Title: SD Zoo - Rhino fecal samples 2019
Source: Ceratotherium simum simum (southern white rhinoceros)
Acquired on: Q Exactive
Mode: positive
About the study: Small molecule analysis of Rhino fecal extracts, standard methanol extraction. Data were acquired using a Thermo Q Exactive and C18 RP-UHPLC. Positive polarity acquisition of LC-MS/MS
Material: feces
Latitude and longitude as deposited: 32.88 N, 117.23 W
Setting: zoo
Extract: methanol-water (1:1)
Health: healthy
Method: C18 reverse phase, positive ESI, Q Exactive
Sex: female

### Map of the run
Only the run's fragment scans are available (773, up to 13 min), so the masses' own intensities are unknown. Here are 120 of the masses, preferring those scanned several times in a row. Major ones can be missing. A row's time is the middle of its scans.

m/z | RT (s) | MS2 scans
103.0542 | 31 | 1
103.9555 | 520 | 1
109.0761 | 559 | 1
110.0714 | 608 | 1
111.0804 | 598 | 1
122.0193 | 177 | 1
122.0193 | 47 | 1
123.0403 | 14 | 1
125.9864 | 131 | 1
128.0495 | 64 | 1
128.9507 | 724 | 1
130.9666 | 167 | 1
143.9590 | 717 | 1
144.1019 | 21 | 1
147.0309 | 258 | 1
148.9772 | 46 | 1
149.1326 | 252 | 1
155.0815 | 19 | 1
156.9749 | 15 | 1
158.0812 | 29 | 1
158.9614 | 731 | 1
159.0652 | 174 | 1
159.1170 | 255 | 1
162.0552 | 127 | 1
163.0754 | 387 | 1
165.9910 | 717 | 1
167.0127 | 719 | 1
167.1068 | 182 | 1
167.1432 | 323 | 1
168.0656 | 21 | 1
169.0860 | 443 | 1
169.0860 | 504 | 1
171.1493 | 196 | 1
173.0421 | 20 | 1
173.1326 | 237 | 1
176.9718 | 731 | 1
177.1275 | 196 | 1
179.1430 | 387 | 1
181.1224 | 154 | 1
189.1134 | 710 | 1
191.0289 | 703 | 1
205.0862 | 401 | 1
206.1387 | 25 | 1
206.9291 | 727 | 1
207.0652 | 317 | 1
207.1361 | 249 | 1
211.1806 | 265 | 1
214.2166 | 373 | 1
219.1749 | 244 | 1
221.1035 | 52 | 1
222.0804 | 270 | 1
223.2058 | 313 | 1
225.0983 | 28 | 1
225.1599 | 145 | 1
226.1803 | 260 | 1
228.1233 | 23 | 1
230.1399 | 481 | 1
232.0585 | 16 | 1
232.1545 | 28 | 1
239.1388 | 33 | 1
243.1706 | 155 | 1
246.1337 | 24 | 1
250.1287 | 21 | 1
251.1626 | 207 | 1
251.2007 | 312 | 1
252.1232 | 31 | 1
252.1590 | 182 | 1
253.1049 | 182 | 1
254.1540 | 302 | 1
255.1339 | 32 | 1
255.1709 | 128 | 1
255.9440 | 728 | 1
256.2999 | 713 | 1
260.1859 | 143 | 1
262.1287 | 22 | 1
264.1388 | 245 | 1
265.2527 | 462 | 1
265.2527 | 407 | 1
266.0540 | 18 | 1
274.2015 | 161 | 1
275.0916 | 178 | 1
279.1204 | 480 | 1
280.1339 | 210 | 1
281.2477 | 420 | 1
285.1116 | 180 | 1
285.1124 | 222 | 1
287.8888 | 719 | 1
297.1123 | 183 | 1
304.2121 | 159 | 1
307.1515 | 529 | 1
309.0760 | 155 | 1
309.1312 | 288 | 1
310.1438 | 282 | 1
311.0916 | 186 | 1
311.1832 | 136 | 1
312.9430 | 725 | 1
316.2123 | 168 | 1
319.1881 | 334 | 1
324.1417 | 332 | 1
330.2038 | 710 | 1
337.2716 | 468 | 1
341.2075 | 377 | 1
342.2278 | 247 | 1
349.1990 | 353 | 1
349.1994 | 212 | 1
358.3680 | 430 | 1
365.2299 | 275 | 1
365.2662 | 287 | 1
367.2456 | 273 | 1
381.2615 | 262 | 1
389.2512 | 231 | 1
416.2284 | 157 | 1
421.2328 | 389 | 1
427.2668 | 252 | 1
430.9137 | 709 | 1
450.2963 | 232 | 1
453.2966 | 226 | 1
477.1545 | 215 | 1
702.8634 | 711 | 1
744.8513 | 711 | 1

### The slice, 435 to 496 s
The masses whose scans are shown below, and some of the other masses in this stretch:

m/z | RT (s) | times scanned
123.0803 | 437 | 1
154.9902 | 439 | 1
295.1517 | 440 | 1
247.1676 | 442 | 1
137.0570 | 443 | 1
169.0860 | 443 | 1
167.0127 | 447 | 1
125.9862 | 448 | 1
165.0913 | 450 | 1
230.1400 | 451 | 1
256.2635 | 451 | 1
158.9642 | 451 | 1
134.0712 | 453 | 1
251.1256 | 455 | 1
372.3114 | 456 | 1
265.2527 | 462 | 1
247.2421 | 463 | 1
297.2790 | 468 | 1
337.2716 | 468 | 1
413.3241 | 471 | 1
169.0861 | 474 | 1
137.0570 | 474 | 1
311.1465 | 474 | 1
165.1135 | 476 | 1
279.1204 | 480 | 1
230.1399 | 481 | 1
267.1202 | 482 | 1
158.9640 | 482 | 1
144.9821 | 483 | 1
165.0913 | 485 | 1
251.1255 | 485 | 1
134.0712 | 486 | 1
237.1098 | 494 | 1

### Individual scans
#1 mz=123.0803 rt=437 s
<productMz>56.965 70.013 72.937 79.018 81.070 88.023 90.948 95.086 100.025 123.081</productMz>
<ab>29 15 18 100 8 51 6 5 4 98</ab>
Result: Likely formula C8H10O ([M+H]+, ion C8H11O+).

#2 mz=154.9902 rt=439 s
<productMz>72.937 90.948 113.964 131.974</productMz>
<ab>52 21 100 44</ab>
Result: Reads as inorganic or metal-containing ion.

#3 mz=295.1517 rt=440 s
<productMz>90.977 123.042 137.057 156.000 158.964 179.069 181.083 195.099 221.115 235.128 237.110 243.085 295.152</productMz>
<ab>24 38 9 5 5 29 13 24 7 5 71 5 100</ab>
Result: Tentative composition C14H24NaO5+.
Assigned peaks:
  123.042 C5H8NaO2+
  137.057 C6H10NaO2+
  179.069 C8H12NaO3+
  181.083 C8H14NaO3+
  195.099 C9H16NaO3+
  221.115 C11H18NaO3+ loss of C3H6O2
  237.110 C11H18NaO4+ loss of C3H6O
  295.152 C14H24NaO5+ (precursor)

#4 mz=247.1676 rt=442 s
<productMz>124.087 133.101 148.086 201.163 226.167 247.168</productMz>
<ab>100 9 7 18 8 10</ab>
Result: Possibly a dimer of the ion at 124.087. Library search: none. No confident formula. Mass differences fit CH2O2 to 201.163. Low-mass fragments fit 133.101 C10H13+, 124.087 C6H10N3+.

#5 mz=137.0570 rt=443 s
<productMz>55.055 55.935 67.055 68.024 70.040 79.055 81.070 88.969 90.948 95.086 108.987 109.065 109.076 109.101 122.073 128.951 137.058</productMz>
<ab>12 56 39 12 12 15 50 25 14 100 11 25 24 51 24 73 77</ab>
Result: Tentative composition C6H10NaO2+. Possibly formed in the source.

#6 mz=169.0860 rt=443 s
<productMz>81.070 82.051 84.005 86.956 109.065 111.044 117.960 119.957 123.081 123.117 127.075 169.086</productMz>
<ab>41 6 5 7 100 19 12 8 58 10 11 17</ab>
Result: Likely formula C9H12O3 ([M+H]+, ion C9H13O3+).
Structure candidates for C9H12O3 [M+H]+, most likely first:
  3-methyl-2-(3-oxobutyl)-2H-furan-5-one, CC(=O)CCC1OC(=O)C=C1C 0.40
  3,5-dimethyl-5-(2-oxopropyl)furan-2-one, CC(=O)CC1(C)C=C(C)C(=O)O1 0.10
  CC(=O)CCC1=C(C)COC1=O (in silico) 0.05
  not listed 0.45
Assigned peaks:
  81.070 C6H9+ loss of C3H4O3
  109.065 C7H9O+ loss of C2H4O2
  111.044 C6H7O2+ loss of C3H6O
  123.081 C8H11O+ loss of CH2O2
  127.075 C7H11O2+ loss of C2H2O
  169.086 C9H13O3+ (precursor)

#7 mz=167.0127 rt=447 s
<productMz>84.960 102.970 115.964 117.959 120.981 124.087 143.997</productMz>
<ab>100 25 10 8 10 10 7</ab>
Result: Reads as inorganic or metal-containing ion.

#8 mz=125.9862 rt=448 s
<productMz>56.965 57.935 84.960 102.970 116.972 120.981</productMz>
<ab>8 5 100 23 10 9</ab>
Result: Reads as inorganic or metal-containing ion.

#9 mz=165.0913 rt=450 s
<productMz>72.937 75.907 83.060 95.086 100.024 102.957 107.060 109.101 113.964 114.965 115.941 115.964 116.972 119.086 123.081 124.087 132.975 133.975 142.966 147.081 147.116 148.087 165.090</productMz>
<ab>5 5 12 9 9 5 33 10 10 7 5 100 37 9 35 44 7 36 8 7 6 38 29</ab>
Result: Likely formula C10H12O2 ([M+H]+, ion C10H13O2+). Much of the strong signal is not assigned to this ion.

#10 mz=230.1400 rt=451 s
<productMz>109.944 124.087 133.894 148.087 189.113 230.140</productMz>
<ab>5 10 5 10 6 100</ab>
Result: Tentative composition C12H16N5+.
Assigned peaks:
  124.087 C6H10N3+
  148.087 C8H10N3+ loss of C4H6N2
  189.113 C10H13N4+ loss of C2H3N
  230.140 C12H16N5+ (precursor)

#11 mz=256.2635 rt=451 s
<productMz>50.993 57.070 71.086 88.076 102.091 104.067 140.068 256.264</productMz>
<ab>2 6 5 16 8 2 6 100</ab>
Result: Palmitamide, CCCCCCCCCCCCCCCC(N)=O or a close isomer (C16H33NO, [M+H]+).
Assigned peaks:
  57.070 C4H9+
  71.086 C5H11+
  88.076 C4H10NO+
  102.091 C5H12NO+
  256.264 C16H34NO+ (precursor)

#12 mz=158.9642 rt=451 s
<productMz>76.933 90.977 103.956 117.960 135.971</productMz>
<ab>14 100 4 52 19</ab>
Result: Reads as salt cluster ion.

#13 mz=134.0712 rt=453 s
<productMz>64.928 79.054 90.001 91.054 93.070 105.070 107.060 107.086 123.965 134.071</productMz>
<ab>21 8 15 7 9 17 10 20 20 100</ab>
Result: Tentative composition C7H8N3+. This scan alone may not settle the call.

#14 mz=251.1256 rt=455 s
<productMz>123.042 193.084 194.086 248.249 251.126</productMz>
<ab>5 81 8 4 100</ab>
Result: Composition C12H20NaO4+; not identified further.
Assigned peaks:
  123.042 C5H8NaO2+
  193.084 C9H14NaO3+ loss of C3H6O
  251.126 C12H20NaO4+ (precursor)

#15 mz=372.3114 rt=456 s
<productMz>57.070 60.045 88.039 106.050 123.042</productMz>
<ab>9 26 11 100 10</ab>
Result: Composition C21H42NO4+; not identified further.
Assigned peaks:
  57.070 C4H9+
  60.045 C2H6NO+
  88.039 C3H6NO2+
  106.050 C3H8NO3+

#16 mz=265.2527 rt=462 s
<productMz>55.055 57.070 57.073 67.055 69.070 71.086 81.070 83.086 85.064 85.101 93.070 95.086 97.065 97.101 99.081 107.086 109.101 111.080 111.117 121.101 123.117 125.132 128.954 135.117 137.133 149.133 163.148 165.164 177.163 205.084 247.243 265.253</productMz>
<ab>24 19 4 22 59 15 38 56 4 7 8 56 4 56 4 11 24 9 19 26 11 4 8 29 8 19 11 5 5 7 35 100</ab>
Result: Composition C18H33O+; not identified further.
Assigned peaks:
  55.055 C4H7+
  57.070 C4H9+
  67.055 C5H7+
  69.070 C5H9+
  71.086 C5H11+
  81.070 C6H9+
  83.086 C6H11+
  85.064 C5H9O+
  85.101 C6H13+
  93.070 C7H9+
  95.086 C7H11+
  97.065 C6H9O+
  97.101 C7H13+
  99.081 C6H11O+
  107.086 C8H11+
  109.101 C8H13+
  111.080 C7H11O+
  111.117 C8H15+
  121.101 C9H13+
  123.117 C9H15+
  125.132 C9H17+
  135.117 C10H15+
  137.133 C10H17+
  149.133 C11H17+
  163.148 C12H19+
  165.164 C12H21+
  177.163 C13H21+ loss of C5H12O
  247.243 C18H31+ loss of H2O
  265.253 C18H33O+ (precursor)

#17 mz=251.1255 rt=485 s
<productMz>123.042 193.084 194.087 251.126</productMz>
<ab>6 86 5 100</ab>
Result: Composition C12H20NaO4+; not identified further.
Assigned peaks:
  123.042 C5H8NaO2+
  193.084 C9H14NaO3+ loss of C3H6O
  251.126 C12H20NaO4+ (precursor)

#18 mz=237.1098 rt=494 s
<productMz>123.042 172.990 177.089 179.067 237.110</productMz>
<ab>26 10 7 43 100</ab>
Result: Composition C11H18NaO4+; not identified further.
Assigned peaks:
  123.042 C5H8NaO2+
  177.089 C9H14NaO2+ loss of C2H4O2
  179.067 C8H12NaO3+ loss of C3H6O
  237.110 C11H18NaO4+ (precursor)

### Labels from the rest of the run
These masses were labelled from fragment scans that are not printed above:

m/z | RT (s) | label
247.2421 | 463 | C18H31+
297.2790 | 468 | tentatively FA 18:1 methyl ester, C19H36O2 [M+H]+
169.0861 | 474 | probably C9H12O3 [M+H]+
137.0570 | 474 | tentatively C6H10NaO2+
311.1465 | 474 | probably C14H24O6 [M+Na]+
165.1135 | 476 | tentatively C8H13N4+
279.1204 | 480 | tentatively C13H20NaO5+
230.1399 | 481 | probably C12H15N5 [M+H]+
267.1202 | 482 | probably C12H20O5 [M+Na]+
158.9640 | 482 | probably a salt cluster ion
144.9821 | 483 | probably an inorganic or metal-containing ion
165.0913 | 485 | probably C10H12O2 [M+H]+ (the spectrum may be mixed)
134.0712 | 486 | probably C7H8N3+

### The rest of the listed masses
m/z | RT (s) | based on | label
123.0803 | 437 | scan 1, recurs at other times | probably C8H10O [M+H]+ (perhaps background, or a peak's tail)
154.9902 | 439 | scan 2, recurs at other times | probably an inorganic or metal-containing ion (perhaps background, or a peak's tail)
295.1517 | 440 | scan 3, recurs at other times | tentatively C14H24NaO5+ (perhaps background, or a peak's tail)
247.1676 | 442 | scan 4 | unlabelled
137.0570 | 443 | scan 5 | tentatively C6H10NaO2+
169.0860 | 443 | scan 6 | probably C9H12O3 [M+H]+
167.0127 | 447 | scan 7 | probably an inorganic or metal-containing ion
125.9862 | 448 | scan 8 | probably an inorganic or metal-containing ion
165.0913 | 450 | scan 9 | probably C10H12O2 [M+H]+ (the spectrum may be mixed)
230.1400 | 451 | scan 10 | tentatively C12H16N5+
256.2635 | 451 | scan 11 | Palmitamide or an isomer, C16H33NO [M+H]+, usually a lab contaminant
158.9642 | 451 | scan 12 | probably a salt cluster ion
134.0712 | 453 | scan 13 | tentatively C7H8N3+
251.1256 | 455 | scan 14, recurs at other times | C12H20NaO4+ (perhaps background, or a peak's tail)
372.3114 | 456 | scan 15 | C21H42NO4+
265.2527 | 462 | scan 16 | C18H33O+
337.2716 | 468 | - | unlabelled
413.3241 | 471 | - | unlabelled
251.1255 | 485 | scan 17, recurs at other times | C12H20NaO4+ (perhaps background, or a peak's tail)
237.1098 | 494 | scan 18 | C11H18NaO4+